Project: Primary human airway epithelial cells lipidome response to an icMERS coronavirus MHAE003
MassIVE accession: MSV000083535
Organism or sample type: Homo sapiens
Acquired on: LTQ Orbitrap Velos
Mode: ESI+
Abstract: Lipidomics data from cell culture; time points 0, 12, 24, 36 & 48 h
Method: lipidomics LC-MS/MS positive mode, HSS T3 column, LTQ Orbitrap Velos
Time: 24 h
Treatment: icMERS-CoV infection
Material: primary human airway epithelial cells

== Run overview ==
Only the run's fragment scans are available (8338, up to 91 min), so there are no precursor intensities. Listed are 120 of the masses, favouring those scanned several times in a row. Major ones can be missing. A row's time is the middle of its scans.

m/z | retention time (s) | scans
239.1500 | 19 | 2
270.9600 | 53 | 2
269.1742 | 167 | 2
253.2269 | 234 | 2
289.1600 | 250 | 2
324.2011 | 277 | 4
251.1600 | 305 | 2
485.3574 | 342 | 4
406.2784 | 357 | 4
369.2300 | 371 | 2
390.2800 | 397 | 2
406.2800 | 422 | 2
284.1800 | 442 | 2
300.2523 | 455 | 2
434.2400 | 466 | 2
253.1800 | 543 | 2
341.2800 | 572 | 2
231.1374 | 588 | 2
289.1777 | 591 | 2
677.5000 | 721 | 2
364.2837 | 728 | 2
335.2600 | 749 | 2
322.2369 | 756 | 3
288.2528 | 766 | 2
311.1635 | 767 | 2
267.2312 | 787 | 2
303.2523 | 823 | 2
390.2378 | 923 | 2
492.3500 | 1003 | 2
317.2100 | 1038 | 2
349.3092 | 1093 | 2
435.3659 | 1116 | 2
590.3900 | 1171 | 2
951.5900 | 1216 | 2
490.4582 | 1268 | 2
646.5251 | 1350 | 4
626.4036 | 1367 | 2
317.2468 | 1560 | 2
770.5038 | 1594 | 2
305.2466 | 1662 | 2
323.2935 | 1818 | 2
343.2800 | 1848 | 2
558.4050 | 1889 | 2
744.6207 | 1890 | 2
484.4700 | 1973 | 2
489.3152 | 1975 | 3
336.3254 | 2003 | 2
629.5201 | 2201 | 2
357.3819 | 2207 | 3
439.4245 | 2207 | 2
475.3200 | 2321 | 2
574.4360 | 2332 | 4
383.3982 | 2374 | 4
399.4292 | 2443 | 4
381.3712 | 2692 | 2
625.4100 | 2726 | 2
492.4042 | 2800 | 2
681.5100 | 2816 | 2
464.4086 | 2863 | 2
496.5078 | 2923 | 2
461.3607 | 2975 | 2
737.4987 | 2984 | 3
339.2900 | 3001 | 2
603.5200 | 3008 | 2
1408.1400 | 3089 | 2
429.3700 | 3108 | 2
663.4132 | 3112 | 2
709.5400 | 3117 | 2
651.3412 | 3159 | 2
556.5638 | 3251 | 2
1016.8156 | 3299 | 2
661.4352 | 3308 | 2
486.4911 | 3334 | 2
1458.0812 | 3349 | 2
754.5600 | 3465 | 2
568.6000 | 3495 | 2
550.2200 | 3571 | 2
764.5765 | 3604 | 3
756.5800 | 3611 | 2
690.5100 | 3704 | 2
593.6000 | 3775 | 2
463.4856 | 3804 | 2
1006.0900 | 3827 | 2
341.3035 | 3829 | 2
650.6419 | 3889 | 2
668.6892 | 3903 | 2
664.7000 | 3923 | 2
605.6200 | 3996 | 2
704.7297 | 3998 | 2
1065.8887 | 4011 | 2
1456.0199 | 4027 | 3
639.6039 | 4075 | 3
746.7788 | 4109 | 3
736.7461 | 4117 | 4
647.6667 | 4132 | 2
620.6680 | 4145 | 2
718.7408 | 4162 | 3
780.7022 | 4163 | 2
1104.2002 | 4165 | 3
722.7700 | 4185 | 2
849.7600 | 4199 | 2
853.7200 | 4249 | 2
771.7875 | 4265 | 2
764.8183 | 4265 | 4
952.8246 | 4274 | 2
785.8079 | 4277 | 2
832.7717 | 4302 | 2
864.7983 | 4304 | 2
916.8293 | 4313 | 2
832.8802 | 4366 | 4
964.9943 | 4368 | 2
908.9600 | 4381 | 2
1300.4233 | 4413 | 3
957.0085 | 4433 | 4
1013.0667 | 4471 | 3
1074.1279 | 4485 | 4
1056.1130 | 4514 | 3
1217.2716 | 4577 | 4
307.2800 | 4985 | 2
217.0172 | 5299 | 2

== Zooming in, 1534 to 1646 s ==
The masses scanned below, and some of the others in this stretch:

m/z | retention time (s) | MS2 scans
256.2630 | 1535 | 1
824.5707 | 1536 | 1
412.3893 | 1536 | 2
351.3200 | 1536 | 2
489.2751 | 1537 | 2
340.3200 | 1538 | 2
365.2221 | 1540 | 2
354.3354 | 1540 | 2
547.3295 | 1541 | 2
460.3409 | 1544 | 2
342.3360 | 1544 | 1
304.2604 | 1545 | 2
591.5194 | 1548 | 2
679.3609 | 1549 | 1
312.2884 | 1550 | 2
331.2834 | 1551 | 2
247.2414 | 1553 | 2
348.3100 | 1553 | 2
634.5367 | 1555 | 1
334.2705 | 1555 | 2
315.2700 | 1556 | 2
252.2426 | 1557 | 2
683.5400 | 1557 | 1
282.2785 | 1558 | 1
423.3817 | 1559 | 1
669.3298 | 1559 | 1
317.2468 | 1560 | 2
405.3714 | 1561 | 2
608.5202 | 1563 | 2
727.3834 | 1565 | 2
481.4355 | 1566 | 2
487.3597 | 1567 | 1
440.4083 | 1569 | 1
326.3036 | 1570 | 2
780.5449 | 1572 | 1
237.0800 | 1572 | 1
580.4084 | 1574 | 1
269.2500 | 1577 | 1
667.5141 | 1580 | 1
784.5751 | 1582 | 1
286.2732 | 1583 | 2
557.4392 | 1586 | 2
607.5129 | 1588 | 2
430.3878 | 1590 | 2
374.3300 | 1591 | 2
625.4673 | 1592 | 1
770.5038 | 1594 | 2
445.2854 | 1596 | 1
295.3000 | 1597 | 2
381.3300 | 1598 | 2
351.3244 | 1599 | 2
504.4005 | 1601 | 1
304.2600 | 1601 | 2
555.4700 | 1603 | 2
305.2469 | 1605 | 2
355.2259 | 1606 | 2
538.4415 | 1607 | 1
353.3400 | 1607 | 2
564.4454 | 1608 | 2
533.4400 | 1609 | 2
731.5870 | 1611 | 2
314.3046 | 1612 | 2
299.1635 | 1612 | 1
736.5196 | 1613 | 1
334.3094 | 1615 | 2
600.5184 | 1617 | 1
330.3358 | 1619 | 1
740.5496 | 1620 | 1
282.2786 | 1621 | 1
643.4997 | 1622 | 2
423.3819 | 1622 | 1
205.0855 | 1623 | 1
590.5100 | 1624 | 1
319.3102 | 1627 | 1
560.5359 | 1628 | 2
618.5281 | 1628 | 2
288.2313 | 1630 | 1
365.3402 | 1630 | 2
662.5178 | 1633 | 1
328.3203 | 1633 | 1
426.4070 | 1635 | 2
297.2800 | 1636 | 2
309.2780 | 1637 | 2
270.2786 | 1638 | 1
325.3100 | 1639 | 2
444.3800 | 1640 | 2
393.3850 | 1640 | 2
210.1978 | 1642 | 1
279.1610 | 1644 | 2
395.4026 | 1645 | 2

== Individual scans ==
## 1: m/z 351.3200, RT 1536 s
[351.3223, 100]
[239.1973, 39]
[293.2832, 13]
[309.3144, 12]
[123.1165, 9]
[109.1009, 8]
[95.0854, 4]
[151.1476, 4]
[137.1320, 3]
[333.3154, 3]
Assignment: Fragments with one fitting formula: 151.1476 C11H19+, 137.1320 C10H17+, 123.1165 C9H15+, 109.1009 C8H13+, 95.0854 C7H11+.

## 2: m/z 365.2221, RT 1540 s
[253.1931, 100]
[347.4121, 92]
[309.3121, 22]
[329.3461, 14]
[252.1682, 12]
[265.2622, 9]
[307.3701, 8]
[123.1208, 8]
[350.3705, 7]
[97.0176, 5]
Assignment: Ion formula C23H29N2O2+; adduct and structure open. This scan alone may not settle the call.

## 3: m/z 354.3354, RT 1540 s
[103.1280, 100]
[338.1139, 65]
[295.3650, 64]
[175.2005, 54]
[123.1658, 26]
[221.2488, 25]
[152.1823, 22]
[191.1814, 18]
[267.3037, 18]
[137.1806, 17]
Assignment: Ion formula probably C22H44NO2+. Some main peaks are unassigned, so the spectrum may be mixed.

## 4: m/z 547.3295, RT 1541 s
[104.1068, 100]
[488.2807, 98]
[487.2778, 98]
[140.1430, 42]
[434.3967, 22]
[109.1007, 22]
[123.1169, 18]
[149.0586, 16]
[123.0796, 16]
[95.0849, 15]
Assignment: Fragments with one fitting formula: 140.1430 C9H18N+, 123.1169 C9H15+, 109.1007 C8H13+, 104.1068 C5H14NO+, 95.0849 C7H11+.

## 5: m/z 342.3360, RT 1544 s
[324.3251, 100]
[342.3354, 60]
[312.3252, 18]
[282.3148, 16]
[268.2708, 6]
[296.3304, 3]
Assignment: Likely formula C21H43NO2 ([M+H]+, ion C21H44NO2+). (p = 0.94).
Assigned peaks: 342.3354 precursor | 324.3251 C21H42NO+ (loss of H2O) | 312.3252 C20H42NO+ (loss of CH2O) | 282.3148 C19H40N+ (loss of C2H4O2)

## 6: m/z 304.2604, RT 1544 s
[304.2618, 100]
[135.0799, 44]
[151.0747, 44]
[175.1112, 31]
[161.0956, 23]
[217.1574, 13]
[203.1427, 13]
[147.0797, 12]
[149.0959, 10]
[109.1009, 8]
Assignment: Ion formula probably C18H35NNaO+. This ion alone may not settle the call.

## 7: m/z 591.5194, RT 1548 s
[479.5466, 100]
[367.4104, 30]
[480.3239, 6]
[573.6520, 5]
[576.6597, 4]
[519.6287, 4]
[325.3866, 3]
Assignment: Likely inorganic or metal-containing ion. (p = 0.80)

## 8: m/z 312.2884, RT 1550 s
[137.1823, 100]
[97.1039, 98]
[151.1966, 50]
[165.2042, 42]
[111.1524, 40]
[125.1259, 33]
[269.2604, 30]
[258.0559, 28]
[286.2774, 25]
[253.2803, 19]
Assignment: Ion formula probably C19H38NO2+. Some main peaks are unassigned, so the spectrum may be mixed.

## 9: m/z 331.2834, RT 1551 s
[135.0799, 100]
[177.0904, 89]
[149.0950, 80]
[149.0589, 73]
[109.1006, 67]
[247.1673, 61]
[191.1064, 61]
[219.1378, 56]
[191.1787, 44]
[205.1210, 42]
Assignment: Likely formula C19H38O4 ([M+H]+, ion C19H39O4+).

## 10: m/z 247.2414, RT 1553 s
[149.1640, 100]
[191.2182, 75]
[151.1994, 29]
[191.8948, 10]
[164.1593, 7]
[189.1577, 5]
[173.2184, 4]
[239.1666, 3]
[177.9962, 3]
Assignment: Ion formula C18H31+; adduct and structure open. This scan alone may not settle the call. Some main peaks are unassigned, so the spectrum may be mixed.

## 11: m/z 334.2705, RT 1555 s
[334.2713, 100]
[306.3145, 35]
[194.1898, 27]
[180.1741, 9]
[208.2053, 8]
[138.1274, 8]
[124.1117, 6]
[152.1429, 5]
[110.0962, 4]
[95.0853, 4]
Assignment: Ion formula probably C19H37NNaO2+. This ion alone may not settle the call. (p = 0.80).
Assigned peaks: 334.2713 precursor | 208.2053 C14H26N+ | 194.1898 C13H24N+ | 180.1741 C12H22N+ | 152.1429 C10H18N+ | 138.1274 C9H16N+ | 124.1117 C8H14N+ | 110.0962 C7H12N+ | 95.0853 C7H11+

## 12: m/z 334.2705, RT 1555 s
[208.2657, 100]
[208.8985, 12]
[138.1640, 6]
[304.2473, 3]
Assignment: Ion formula C19H37NNaO2+; adduct and structure open. This ion alone may not settle the call. Some main peaks are unassigned, so the spectrum may be mixed.

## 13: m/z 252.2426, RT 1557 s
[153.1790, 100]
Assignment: Ion formula C15H30N3+; adduct and structure open. This scan alone may not settle the call. Some main peaks are unassigned, so the spectrum may be mixed.

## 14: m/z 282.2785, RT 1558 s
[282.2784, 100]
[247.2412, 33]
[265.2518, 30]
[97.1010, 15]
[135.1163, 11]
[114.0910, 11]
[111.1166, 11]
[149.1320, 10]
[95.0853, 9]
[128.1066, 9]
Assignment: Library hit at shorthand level: FA 18:1 amide | C18H35NO | [M+H]+.
Assigned peaks: 282.2784 precursor | 265.2518 C18H33O+ (loss of NH3) | 247.2412 C18H31+ (loss of H2O + NH3) | 149.1320 C11H17+ | 135.1163 C10H15+ | 128.1066 C7H14NO+ | 114.0910 C6H12NO+ | 111.1166 C8H15+ | 97.1010 C7H13+ | 95.0853 C7H11+

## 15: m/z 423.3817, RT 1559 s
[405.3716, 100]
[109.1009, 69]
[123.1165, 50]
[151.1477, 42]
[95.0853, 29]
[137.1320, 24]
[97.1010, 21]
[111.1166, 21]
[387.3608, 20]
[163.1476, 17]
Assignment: Ion formula C27H51O3+; adduct and structure open. (p = 0.93).
Assigned peaks: 405.3716 C27H49O2+ (loss of H2O) | 387.3608 C27H47O+ (loss of 2 H2O) | 163.1476 C12H19+ | 151.1477 C11H19+ | 137.1320 C10H17+ | 123.1165 C9H15+ | 111.1166 C8H15+ | 109.1009 C8H13+ | 97.1010 C7H13+ | 95.0853 C7H11+

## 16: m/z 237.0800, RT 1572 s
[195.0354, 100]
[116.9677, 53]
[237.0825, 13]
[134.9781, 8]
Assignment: Likely inorganic or metal-containing ion. (p = 0.93)

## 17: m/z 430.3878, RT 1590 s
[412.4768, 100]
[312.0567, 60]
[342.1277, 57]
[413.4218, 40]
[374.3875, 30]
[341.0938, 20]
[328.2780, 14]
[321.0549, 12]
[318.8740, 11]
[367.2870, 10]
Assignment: Ion formula C25H52NO4+; adduct and structure open. This scan alone may not settle the call. Some main peaks are unassigned, so the spectrum may be mixed.

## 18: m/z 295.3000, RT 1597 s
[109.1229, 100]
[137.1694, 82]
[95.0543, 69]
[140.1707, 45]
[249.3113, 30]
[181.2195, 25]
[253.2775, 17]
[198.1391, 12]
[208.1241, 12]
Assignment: Ion formula probably C20H39O+. This scan alone may not settle the call. Some main peaks are unassigned, so the spectrum may be mixed.

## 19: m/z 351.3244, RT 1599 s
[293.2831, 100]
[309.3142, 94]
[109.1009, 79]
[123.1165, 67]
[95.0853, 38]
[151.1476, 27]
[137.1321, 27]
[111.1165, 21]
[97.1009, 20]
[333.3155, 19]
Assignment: Ion formula C23H43O2+; adduct and structure open. (p = 0.99).
Assigned peaks: 333.3155 C23H41O+ (loss of H2O) | 309.3142 C21H41O+ (loss of C2H2O) | 293.2831 C20H37O+ (loss of C3H6O) | 151.1476 C11H19+ | 137.1321 C10H17+ | 123.1165 C9H15+ | 111.1165 C8H15+ | 109.1009 C8H13+ | 97.1009 C7H13+ | 95.0853 C7H11+

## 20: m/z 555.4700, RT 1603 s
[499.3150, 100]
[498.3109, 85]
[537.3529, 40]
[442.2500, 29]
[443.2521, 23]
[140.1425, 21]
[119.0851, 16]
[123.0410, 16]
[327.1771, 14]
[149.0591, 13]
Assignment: Fragments with one fitting formula: 140.1425 C9H18N+, 119.0851 C9H11+.

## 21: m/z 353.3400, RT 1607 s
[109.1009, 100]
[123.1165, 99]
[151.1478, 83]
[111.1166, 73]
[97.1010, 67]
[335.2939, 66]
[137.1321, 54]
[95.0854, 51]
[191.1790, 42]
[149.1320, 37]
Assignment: Likely formula C23H44O2 ([M+H]+, ion C23H45O2+). (p = 0.91).
Assigned peaks: 191.1790 C14H23+ | 151.1478 C11H19+ | 149.1320 C11H17+ | 137.1321 C10H17+ | 123.1165 C9H15+ | 111.1166 C8H15+ | 109.1009 C8H13+ | 97.1010 C7H13+ | 95.0854 C7H11+

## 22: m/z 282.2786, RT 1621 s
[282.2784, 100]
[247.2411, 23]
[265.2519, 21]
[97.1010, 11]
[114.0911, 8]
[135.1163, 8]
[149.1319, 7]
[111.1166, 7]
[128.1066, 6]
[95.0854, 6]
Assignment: Lipid FA 18:1 amide (C18H35NO, [M+H]+), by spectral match.
Assigned peaks: 282.2784 precursor | 265.2519 C18H33O+ (loss of NH3) | 247.2411 C18H31+ (loss of H2O + NH3) | 149.1319 C11H17+ | 135.1163 C10H15+ | 128.1066 C7H14NO+ | 114.0911 C6H12NO+ | 111.1166 C8H15+ | 97.1010 C7H13+ | 95.0854 C7H11+

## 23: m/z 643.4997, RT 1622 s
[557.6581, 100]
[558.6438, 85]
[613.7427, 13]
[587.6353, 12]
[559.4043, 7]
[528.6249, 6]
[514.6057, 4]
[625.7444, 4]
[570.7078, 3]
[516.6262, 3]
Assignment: Likely inorganic or metal-containing ion. This scan alone may not settle the call. (p = 0.77)

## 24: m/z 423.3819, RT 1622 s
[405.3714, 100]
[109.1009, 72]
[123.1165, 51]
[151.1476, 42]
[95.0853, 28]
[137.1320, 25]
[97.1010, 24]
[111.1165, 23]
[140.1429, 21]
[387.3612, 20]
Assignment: Ion formula C27H51O3+; adduct and structure open. (p = 0.93).
Assigned peaks: 405.3714 C27H49O2+ (loss of H2O) | 387.3612 C27H47O+ (loss of 2 H2O) | 151.1476 C11H19+ | 137.1320 C10H17+ | 123.1165 C9H15+ | 111.1165 C8H15+ | 109.1009 C8H13+ | 97.1010 C7H13+ | 95.0853 C7H11+

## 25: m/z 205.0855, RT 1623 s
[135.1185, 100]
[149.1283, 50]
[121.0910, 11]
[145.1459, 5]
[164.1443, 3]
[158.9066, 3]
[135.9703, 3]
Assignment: Ion formula probably C12H13O3+. This scan alone may not settle the call. Some main peaks are unassigned, so the spectrum may be mixed.

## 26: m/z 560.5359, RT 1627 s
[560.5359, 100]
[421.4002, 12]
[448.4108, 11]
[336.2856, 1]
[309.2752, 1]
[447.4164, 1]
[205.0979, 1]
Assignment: Formula candidates: C37H70NO2+ 0.51. Under C37H70NO2+: assigned ions: 448.4108 C29H54NO2+, 447.4164 C30H55O2+, 421.4002 C28H53O2+.

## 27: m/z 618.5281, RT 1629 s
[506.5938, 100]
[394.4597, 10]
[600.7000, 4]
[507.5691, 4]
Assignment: Likely inorganic or metal-containing ion. This scan alone may not settle the call. (p = 0.78)

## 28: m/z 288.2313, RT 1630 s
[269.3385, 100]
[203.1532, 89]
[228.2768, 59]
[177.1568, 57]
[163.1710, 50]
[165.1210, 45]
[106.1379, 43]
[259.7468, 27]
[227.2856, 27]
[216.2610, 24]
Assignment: Ion formula probably C19H30NO+. This scan alone may not settle the call.

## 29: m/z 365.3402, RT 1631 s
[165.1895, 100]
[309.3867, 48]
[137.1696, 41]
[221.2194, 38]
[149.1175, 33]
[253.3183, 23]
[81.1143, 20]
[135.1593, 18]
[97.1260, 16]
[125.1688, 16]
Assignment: Ion formula C24H45O2+; adduct and structure open. This scan alone may not settle the call. Some main peaks are unassigned, so the spectrum may be mixed.

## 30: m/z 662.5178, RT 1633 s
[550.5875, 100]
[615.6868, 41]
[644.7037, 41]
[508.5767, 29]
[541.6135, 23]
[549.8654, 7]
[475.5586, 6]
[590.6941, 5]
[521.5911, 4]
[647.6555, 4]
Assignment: Likely inorganic or metal-containing ion. (p = 0.80)

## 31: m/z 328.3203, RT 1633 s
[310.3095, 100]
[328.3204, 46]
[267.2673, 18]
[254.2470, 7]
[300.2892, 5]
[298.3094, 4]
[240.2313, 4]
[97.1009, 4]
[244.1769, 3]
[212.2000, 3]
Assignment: Tentatively NAE 18:0, CCCCCCCCCCCCCCCCCC(=O)NCCO or a related isomer (C20H41NO2, [M+H]+). (p = 0.57).
Candidates for C20H41NO2 [M+H]+, with the chance of each: 35% NAE 18:0, CCCCCCCCCCCCCCCCCC(=O)NCCO | 7% N-(hydroxymethyl)-N-methyloctadecanamide, CCCCCCCCCCCCCCCCCC(=O)N(C)CO | 58% none of these
Assigned peaks: 328.3204 precursor | 310.3095 C20H40NO+ (loss of H2O) | 300.2892 C18H38NO2+ (loss of C2H4) | 267.2673 C18H35O+ (loss of C2H7NO) | 254.2470 C16H32NO+ (loss of C4H10O)

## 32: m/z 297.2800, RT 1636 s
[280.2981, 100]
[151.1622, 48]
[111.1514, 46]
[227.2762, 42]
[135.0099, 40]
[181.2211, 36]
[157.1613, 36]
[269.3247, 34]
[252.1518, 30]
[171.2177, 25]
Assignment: Ion formula probably C19H37O2+. This scan alone may not settle the call. Some main peaks are unassigned, so the spectrum may be mixed.

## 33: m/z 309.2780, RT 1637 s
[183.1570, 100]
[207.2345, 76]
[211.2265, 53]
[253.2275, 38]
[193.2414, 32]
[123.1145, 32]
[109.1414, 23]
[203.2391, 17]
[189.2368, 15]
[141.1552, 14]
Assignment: Ion formula C20H37O2+; adduct and structure open. This scan alone may not settle the call. Some main peaks are unassigned, so the spectrum may be mixed.

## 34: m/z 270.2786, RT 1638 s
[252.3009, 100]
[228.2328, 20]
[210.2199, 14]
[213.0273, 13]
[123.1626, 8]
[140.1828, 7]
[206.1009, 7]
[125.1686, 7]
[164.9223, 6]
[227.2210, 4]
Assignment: Ion formula probably C17H36NO+. Some main peaks are unassigned, so the spectrum may be mixed.

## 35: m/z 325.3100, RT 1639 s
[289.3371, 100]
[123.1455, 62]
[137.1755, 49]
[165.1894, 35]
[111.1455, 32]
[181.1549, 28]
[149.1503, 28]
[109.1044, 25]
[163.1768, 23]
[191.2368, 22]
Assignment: Ion formula C21H41O2+; adduct and structure open. This scan alone may not settle the call. Some main peaks are unassigned, so the spectrum may be mixed.

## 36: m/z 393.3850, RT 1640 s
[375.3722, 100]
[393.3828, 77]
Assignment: Formula candidates: C25H49N2O+ 0.73. If right, neutral C25H48N2O, [M+H]+.

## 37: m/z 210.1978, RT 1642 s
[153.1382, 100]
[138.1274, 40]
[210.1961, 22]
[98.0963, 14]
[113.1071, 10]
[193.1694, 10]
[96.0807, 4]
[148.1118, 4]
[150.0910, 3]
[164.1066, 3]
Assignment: Fragments with one fitting formula: 153.1382 C9H17N2+, 138.1274 C9H16N+, 113.1071 C6H13N2+, 98.0963 C6H12N+.

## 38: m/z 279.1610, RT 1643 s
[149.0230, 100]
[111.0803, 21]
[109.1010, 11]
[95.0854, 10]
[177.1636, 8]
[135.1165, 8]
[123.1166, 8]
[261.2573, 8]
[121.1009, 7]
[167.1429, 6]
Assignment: Formula candidates: C13H27O4S+ 0.56. If right, neutral C13H26O4S, [M+H]+. Under C13H27O4S+: assigned ions: 177.1636 C13H21+, 167.1429 C11H19O+, 135.1165 C10H15+, 123.1166 C9H15+, 121.1009 C9H13+, 111.0803 C7H11O+, 109.1010 C8H13+, 95.0854 C7H11+.

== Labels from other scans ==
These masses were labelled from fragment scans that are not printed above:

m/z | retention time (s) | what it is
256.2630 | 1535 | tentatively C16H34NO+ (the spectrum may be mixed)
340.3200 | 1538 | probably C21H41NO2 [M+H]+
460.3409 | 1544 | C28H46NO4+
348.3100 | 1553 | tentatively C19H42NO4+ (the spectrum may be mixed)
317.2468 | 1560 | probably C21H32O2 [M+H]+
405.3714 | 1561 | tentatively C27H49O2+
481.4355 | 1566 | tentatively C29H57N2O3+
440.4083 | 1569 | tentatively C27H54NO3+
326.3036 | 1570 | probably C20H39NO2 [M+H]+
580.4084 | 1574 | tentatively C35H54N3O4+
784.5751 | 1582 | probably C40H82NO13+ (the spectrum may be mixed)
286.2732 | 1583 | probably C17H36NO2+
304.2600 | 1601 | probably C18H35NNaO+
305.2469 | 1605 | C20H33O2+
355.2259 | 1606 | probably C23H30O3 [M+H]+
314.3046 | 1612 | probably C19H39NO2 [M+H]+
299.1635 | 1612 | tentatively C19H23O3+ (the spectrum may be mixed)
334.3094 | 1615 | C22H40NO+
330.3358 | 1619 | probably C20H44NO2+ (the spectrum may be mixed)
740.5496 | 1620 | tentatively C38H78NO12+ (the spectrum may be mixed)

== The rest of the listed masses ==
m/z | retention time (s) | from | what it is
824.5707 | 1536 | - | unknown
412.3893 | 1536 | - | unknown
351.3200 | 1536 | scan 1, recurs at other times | unknown (perhaps background, or a peak's tail)
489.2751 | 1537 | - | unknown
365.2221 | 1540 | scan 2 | probably C23H29N2O2+
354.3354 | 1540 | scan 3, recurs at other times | tentatively C22H44NO2+ (the spectrum may be mixed) (perhaps background, or a peak's tail)
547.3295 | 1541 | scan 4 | unknown
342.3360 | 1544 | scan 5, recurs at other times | probably C21H43NO2 [M+H]+ (perhaps background, or a peak's tail)
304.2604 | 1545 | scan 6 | tentatively C18H35NNaO+
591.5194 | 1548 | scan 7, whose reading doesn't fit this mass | unknown
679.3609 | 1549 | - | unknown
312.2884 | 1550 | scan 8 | tentatively C19H38NO2+ (the spectrum may be mixed)
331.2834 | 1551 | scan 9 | probably C19H38O4 [M+H]+
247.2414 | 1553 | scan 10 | probably C18H31+ (the spectrum may be mixed)
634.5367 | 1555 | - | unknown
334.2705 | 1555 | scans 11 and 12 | tentatively C19H37NNaO2+
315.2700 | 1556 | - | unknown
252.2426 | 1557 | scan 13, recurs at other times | probably C15H30N3+ (the spectrum may be mixed) (perhaps background, or a peak's tail)
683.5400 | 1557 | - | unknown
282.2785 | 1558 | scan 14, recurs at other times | putatively FA 18:1 amide, C18H35NO [M+H]+, usually a lab contaminant (perhaps background, or a peak's tail)
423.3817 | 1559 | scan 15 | C27H51O3+
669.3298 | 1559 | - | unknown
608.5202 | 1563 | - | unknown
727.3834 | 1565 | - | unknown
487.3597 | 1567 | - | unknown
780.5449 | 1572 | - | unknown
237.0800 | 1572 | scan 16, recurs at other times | probably an inorganic or metal-containing ion (perhaps background, or a peak's tail)
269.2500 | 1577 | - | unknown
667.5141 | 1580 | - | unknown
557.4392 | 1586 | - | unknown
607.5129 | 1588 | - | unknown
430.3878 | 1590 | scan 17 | probably C25H52NO4+ (the spectrum may be mixed)
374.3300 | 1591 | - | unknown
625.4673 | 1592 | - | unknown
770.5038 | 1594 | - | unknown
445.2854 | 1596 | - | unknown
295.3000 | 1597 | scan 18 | tentatively C20H39O+ (the spectrum may be mixed)
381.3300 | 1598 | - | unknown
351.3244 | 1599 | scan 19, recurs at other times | C23H43O2+ (perhaps background, or a peak's tail)
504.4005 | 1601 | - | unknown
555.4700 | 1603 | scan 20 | unknown
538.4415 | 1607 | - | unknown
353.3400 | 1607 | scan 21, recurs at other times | probably C23H44O2 [M+H]+ (perhaps background, or a peak's tail)
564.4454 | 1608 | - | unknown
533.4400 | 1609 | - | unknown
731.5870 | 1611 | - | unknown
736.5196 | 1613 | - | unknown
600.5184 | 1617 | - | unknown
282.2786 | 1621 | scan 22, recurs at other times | putatively FA 18:1 amide, C18H35NO [M+H]+, usually a lab contaminant (perhaps background, or a peak's tail)
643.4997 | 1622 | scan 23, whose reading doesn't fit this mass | unknown
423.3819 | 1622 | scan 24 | C27H51O3+
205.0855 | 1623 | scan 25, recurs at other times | tentatively C12H13O3+ (the spectrum may be mixed) (perhaps background, or a peak's tail)
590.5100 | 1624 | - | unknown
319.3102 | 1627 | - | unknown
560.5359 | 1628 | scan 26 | unknown
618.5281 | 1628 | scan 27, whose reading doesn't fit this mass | unknown
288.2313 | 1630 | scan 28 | tentatively C19H30NO+
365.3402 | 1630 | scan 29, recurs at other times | probably C24H45O2+ (the spectrum may be mixed) (perhaps background, or a peak's tail)
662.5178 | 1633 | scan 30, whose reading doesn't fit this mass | unknown
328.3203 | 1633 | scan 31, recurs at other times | tentatively NAE 18:0 or an isomer, C20H41NO2 [M+H]+ (perhaps background, or a peak's tail)
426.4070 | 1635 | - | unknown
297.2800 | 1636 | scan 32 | tentatively C19H37O2+ (the spectrum may be mixed)
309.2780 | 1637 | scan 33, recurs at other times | probably C20H37O2+ (the spectrum may be mixed) (perhaps background, or a peak's tail)
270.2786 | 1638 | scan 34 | tentatively C17H36NO+ (the spectrum may be mixed)
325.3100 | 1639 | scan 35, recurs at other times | probably C21H41O2+ (the spectrum may be mixed) (perhaps background, or a peak's tail)
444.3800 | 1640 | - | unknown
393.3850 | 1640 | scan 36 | unknown
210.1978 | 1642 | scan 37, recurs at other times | unknown (perhaps background, or a peak's tail)
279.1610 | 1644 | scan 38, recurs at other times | unknown (perhaps background, or a peak's tail)
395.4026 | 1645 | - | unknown